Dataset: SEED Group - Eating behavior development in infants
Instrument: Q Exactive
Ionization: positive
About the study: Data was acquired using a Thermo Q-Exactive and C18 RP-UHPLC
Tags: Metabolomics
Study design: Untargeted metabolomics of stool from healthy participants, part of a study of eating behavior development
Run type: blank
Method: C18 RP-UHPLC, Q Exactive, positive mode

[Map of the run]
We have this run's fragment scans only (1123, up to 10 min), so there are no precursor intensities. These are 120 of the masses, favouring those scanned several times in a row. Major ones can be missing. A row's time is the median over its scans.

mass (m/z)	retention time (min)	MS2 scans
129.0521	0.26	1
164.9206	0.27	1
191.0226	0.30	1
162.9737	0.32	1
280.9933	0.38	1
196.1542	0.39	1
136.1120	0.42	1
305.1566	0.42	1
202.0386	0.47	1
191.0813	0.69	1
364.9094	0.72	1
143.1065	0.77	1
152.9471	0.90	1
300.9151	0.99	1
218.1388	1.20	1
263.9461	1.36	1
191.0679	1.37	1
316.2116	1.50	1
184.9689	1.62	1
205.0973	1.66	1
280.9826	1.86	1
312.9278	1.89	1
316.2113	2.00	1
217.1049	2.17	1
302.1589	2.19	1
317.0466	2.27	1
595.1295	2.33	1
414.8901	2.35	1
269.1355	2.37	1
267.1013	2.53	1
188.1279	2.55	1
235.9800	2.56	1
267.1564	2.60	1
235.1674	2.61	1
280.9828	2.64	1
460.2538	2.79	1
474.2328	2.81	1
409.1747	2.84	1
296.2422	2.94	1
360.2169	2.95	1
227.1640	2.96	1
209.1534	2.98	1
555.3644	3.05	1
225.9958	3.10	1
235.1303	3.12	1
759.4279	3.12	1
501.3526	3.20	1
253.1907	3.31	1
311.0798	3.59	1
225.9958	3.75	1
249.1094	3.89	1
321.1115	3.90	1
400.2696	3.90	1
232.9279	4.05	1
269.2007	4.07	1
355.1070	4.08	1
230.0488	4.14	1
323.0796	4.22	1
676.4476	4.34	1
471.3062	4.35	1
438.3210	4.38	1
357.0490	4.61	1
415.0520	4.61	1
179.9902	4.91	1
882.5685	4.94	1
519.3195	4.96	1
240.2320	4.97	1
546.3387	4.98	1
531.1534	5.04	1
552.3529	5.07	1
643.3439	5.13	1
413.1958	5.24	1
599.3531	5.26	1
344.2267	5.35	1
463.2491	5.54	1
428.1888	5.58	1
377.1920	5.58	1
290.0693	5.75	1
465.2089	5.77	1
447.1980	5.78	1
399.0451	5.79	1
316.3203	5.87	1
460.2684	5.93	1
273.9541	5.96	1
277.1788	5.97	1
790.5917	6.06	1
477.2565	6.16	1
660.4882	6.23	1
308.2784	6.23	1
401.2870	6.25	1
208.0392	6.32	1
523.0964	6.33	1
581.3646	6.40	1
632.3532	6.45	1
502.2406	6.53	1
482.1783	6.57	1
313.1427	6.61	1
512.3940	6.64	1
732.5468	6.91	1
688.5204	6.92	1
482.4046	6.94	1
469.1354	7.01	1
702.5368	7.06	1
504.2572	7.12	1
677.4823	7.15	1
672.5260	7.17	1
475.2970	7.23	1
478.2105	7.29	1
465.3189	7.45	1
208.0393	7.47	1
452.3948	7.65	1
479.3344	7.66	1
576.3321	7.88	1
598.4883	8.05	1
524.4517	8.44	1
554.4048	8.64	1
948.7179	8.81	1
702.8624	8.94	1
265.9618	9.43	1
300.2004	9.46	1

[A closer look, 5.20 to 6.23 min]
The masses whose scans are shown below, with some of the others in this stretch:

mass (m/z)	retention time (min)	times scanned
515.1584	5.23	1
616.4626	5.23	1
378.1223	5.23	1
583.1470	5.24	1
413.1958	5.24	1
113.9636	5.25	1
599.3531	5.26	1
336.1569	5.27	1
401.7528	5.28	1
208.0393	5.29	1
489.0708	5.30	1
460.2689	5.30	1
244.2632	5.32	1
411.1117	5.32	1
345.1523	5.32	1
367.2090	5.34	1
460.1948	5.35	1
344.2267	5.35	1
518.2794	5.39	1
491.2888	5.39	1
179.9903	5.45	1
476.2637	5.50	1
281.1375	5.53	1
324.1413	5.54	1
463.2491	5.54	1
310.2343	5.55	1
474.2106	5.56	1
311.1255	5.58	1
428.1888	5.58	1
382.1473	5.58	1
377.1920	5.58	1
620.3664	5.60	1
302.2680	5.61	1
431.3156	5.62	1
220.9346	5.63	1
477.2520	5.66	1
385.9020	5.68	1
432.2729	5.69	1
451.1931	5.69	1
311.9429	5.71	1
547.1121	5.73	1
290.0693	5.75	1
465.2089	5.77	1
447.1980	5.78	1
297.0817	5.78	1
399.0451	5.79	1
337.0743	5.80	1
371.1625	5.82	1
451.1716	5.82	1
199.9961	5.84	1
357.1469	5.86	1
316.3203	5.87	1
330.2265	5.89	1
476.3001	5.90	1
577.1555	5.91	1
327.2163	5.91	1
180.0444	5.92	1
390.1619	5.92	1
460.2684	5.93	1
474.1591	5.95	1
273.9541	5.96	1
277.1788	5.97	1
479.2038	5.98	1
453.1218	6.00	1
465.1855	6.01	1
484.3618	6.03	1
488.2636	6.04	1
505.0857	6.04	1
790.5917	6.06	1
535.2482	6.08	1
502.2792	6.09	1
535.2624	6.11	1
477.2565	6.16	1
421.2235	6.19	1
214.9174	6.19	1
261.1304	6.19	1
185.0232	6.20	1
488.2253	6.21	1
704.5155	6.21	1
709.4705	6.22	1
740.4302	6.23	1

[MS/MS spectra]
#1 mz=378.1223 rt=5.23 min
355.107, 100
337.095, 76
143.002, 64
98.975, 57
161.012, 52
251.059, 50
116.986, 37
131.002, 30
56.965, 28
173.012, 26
Likely metal adduct ion.

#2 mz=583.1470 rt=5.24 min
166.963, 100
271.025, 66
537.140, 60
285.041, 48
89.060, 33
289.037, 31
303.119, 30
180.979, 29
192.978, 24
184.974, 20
Low-mass fragments fit 89.060 C4H9O2+. Often a marker: 89.060 (polyethylene glycol unit); isomers are possible.

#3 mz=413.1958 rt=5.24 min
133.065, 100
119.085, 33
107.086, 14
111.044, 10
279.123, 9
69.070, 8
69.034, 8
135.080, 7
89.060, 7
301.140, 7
Tentative composition C24H29O6+.
Peak formulas, by exact mass: m/z 279.123 C15H19O5+; m/z 135.080 C9H11O+; m/z 133.065 C9H9O+; m/z 119.085 C9H11+; m/z 111.044 C6H7O2+; m/z 107.086 C8H11+; m/z 69.070 C5H9+; m/z 69.034 C4H5O+

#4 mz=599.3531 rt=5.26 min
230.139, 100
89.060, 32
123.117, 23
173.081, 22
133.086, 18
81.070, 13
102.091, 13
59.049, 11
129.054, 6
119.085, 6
Formula candidates: C30H51N2O10+ 0.57. Assuming C30H51N2O10+: fragment formulas: 230.139 C11H20NO4+, 173.081 C8H13O4+, 133.086 C6H13O3+, 129.054 C6H9O3+, 123.117 C9H15+, 119.085 C9H11+, 102.091 C5H12NO+, 89.060 C4H9O2+, 81.070 C6H9+, 59.049 C3H7O+.

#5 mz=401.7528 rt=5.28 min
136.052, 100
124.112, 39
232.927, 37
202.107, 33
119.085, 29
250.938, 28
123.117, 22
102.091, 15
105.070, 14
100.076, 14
Low-mass fragments fit 124.112 C8H14N+, 123.117 C9H15+, 119.085 C9H11+, 105.070 C8H9+, 102.091 C5H12NO+, 100.076 C5H10NO+.

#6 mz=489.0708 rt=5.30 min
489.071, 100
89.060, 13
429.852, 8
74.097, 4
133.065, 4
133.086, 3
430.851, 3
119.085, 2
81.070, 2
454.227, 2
Low-mass fragments fit 133.086 C6H13O3+, 119.085 C9H11+, 89.060 C4H9O2+, 81.070 C6H9+, 74.097 C4H12N+. Often a marker: 133.086 (polyethylene glycol unit), 89.060 (polyethylene glycol unit); isomers are possible.

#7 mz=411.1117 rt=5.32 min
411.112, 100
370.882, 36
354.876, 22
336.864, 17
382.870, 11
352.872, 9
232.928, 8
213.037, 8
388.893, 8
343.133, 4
Not annotated.

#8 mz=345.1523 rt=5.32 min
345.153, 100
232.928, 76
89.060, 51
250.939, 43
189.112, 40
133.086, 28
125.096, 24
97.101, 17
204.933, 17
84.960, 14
Low-mass fragments fit 133.086 C6H13O3+, 125.096 C8H13O+, 97.101 C7H13+, 89.060 C4H9O2+. Often a marker: 133.086 (polyethylene glycol unit), 89.060 (polyethylene glycol unit); isomers are possible.

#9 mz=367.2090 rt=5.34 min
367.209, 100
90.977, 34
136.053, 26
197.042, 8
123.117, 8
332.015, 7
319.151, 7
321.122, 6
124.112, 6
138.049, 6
Ion formula C18H32NaO6+; adduct and structure open. A better scan would help confirm this.

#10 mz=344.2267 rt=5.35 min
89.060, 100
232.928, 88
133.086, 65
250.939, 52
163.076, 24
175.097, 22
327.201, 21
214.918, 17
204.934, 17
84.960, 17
Likely heptaethylene glycol, OCCOCCOCCOCCOCCOCCOCCO (C14H30O8, [M+NH4]+). A better scan would help confirm this.
Ranked candidates for C14H30O8 [M+NH4]+: heptaethylene glycol, OCCOCCOCCOCCOCCOCCOCCO (0.77); something else (0.23)
Peak formulas, by exact mass: m/z 327.201 C14H31O8+ (loss of NH3); m/z 175.097 C8H15O4+; m/z 163.076 C10H11O2+; m/z 133.086 C6H13O3+ (*CCOCCOCCO); m/z 89.060 C4H9O2+ (*CCOCCO)

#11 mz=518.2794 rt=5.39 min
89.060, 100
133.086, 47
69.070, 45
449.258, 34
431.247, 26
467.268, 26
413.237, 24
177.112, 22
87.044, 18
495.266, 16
Tentative composition C25H44NO8S+.
Peak formulas, by exact mass: m/z 449.258 C22H41O7S+ (loss of C3H3NO); m/z 431.247 C22H39O6S+ (loss of C3H5NO2); m/z 413.237 C22H37O5S+; m/z 177.112 C8H17O4+; m/z 133.086 C6H13O3+; m/z 89.060 C4H9O2+; m/z 87.044 C4H7O2+; m/z 69.070 C5H9+

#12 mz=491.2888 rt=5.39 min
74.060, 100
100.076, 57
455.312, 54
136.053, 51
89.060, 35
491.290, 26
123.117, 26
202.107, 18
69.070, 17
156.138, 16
Losses from the precursor: HCl to 455.312. Low-mass fragments fit 123.117 C9H15+, 100.076 C5H10NO+, 89.060 C4H9O2+, 74.060 C3H8NO+, 69.070 C5H9+. Often a marker: 89.060 (polyethylene glycol unit); isomers are possible.

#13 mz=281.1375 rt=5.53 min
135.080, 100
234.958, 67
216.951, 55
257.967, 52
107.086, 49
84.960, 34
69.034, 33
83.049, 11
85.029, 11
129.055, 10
Tentative composition C15H21O5+. Much of the strong signal is not assigned to this ion.

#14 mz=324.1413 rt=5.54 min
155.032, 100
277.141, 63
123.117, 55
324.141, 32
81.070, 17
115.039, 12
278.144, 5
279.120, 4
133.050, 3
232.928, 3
Likely formula C14H23NO6 ([M+Na]+, ion C14H23NNaO6+).
Peak formulas, by exact mass: m/z 324.141 C14H23NNaO6+ precursor; m/z 279.120 C13H20NaO5+ (loss of CH3NO); m/z 155.032 C5H8NaO4+; m/z 123.117 C9H15+; m/z 115.039 C5H7O3+; m/z 81.070 C6H9+

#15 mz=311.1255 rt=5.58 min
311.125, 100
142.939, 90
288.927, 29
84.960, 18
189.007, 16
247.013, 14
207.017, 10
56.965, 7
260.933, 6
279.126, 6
Unknown.

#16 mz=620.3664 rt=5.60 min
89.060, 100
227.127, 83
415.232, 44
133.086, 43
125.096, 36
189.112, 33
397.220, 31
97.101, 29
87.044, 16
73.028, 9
Low-mass fragments fit 133.086 C6H13O3+, 125.096 C8H13O+, 97.101 C7H13+, 89.060 C4H9O2+, 87.044 C4H7O2+, 73.028 C3H5O2+. Often a marker: 133.086 (polyethylene glycol unit), 89.060 (polyethylene glycol unit); isomers are possible. Formula candidates: C29H55N3O9P+ 0.26; C30H54NO12+ 0.10.

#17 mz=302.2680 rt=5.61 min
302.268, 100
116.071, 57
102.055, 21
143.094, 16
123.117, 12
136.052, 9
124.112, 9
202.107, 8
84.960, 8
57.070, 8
Tentatively the lipid Cer 17:0;O2 (C17H35NO3, [M+H]+). A better scan would help confirm this.
Peak formulas, by exact mass: m/z 302.268 C17H36NO3+ precursor; m/z 124.112 C8H14N+; m/z 123.117 C9H15+; m/z 116.071 C5H10NO2+; m/z 102.055 C4H8NO2+; m/z 57.070 C4H9+

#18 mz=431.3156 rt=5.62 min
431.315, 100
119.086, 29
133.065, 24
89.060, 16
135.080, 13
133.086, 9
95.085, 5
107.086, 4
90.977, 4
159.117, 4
Tentative composition C27H43O4+.
Peak formulas, by exact mass: m/z 431.315 C27H43O4+ precursor; m/z 159.117 C12H15+; m/z 135.080 C9H11O+; m/z 133.065 C9H9O+; m/z 119.086 C9H11+; m/z 107.086 C8H11+; m/z 95.085 C7H11+

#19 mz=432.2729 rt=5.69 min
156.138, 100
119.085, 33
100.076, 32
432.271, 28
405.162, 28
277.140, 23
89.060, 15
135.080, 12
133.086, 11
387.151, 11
Tentatively the lipid CAR 16:3;O (C23H39NO5, [M+Na]+). Another ion of the same compound would help confirm this.
Peak formulas, by exact mass: m/z 432.271 C23H39NNaO5+ precursor; m/z 277.140 C14H22NaO4+; m/z 156.138 C9H18NO+; m/z 135.080 C9H11O+; m/z 119.085 C9H11+; m/z 100.076 C5H10NO+

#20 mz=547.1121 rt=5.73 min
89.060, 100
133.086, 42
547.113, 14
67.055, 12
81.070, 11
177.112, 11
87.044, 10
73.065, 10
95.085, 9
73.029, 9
Low-mass fragments fit 133.086 C6H13O3+, 95.085 C7H11+, 89.060 C4H9O2+, 87.044 C4H7O2+, 81.070 C6H9+, 73.065 C4H9O+, 73.029 C3H5O2+, 67.055 C5H7+. Often a marker: 133.086 (polyethylene glycol unit), 89.060 (polyethylene glycol unit); isomers are possible. Formula candidates: C22H27O14S+ 0.39; C18H27O19+ 0.16.

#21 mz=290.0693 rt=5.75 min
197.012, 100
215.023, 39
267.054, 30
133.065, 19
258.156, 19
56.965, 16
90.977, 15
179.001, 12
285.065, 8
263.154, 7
Reads as calcium adduct ion (CaC13H16NO4+).

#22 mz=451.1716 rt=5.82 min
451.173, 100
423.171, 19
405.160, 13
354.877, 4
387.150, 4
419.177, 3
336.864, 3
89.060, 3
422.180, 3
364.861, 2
Tentative composition C24H28NaO7+. Another ion of the same compound would help confirm this.

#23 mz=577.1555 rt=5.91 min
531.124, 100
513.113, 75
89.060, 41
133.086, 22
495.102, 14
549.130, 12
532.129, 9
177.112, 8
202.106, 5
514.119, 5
Low-mass fragments fit 133.086 C6H13O3+, 89.060 C4H9O2+. Often a marker: 133.086 (polyethylene glycol unit), 89.060 (polyethylene glycol unit); isomers are possible.

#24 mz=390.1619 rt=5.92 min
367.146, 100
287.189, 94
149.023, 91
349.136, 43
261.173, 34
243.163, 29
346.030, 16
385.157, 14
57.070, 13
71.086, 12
Low-mass fragments fit 71.086 C5H11+, 57.070 C4H9+.

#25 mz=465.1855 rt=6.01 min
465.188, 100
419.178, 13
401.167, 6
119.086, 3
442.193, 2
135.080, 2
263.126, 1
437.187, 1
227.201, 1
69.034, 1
Low-mass fragments fit 135.080 C9H11O+, 119.086 C9H11+, 69.034 C4H5O+. Formula candidates: C26H29N2O4S+ 0.12.

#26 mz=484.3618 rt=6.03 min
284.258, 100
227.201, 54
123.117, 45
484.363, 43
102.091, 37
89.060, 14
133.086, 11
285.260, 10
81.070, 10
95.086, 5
Low-mass fragments fit 133.086 C6H13O3+, 123.117 C9H15+, 102.091 C5H12NO+, 95.086 C7H11+, 89.060 C4H9O2+, 81.070 C6H9+. Formula candidates: C27H50NO6+ 0.45.

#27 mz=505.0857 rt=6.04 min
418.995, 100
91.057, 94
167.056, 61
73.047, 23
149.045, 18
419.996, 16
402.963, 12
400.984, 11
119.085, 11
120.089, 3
Low-mass fragments fit 149.045 C5H9O5+, 119.085 C9H11+.

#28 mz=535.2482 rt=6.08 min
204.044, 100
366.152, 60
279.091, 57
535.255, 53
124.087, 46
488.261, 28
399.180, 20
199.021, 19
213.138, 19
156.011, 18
Low-mass fragments fit 124.087 C6H10N3+.

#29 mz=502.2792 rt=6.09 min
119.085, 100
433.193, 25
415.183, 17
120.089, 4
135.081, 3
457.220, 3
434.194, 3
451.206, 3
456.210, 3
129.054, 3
Low-mass fragments fit 119.085 C9H11+. Formula candidates: C28H40NO7+ 0.24.

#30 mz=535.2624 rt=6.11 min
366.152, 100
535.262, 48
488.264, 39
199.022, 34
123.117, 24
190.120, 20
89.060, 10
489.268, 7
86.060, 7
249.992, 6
Low-mass fragments fit 123.117 C9H15+, 89.060 C4H9O2+, 86.060 C4H8NO+.

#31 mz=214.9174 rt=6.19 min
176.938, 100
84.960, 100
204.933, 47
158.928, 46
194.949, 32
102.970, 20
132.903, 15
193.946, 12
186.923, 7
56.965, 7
Likely inorganic or metal-containing ion.

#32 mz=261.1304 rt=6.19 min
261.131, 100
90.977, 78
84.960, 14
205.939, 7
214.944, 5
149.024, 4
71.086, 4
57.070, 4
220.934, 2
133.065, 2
Likely inorganic or metal-containing ion.

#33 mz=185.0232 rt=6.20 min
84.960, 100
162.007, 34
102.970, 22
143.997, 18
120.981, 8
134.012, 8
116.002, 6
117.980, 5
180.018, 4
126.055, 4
Reads as calcium adduct ion (CaC5H9N2O3+).

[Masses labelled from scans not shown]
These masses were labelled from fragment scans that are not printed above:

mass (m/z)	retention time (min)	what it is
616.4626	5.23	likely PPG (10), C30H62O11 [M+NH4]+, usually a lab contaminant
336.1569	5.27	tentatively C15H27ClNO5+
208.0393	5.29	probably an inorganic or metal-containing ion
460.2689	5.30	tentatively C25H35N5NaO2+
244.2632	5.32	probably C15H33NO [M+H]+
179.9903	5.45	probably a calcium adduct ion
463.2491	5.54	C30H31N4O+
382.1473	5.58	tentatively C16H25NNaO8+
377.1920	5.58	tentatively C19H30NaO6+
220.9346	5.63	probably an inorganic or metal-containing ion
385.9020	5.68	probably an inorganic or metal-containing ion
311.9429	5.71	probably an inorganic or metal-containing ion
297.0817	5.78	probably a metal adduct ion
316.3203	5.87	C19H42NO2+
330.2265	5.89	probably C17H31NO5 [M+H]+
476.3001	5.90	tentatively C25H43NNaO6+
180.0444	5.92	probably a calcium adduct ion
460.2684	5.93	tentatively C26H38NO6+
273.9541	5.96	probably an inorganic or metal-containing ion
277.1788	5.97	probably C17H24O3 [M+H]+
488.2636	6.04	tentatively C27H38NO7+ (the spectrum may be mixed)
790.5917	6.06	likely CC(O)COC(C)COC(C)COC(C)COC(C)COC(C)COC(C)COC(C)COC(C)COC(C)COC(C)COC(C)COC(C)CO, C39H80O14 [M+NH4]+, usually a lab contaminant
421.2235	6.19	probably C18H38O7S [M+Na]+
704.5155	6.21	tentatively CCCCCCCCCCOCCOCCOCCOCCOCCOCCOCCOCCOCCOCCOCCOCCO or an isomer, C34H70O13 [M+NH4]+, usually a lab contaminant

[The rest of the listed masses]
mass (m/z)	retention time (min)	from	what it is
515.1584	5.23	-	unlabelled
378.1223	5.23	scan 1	probably a metal adduct ion
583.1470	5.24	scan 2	unlabelled
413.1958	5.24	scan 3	tentatively C24H29O6+
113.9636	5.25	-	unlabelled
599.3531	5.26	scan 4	unlabelled
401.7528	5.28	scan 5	unlabelled
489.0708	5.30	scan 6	unlabelled
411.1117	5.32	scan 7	unlabelled
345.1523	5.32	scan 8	unlabelled
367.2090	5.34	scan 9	probably C18H32NaO6+
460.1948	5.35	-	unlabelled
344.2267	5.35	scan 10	likely heptaethylene glycol, C14H30O8 [M+NH4]+, usually a lab contaminant
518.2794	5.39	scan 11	tentatively C25H44NO8S+
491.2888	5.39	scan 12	unlabelled
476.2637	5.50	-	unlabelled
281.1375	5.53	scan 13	tentatively C15H21O5+ (the spectrum may be mixed)
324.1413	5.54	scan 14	probably C14H23NO6 [M+Na]+
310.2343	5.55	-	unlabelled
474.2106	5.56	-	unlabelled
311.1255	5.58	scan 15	unlabelled
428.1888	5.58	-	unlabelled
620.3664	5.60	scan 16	unlabelled
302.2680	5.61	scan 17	tentatively Cer 17:0;O2, C17H35NO3 [M+H]+
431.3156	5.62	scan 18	tentatively C27H43O4+
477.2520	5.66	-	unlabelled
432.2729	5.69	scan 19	tentatively CAR 16:3;O, C23H39NO5 [M+Na]+
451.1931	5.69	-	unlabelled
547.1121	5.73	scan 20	unlabelled
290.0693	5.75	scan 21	probably a calcium adduct ion
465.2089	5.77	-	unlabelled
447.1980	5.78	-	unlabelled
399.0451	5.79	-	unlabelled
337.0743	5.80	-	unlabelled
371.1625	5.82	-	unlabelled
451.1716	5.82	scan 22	tentatively C24H28NaO7+
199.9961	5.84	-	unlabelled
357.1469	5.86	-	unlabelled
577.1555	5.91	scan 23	unlabelled
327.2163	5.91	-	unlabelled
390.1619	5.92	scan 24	unlabelled
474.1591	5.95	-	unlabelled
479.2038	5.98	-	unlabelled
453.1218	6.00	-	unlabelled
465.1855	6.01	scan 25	unlabelled
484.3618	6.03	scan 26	unlabelled
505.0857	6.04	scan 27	unlabelled
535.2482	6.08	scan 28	unlabelled
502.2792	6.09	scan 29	unlabelled
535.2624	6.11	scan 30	unlabelled
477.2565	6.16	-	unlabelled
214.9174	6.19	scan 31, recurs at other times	probably an inorganic or metal-containing ion (perhaps background, or a peak's tail)
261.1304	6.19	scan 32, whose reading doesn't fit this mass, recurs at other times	unlabelled (perhaps background, or a peak's tail)
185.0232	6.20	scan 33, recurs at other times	probably a calcium adduct ion (perhaps background, or a peak's tail)
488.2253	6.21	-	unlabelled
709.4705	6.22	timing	probably [M+Na]+ of the molecule that gives 704.5155 (C34H70O13), usually a lab contaminant
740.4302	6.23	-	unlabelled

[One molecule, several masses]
- At 6.21 min, 2 masses probably come from one molecule, tentatively CCCCCCCCCCOCCOCCOCCOCCOCCOCCOCCOCCOCCOCCOCCOCCO or an isomer (C34H70O13), usually a lab contaminant: 704.5155 [M+NH4]+ and 709.4705 [M+Na]+.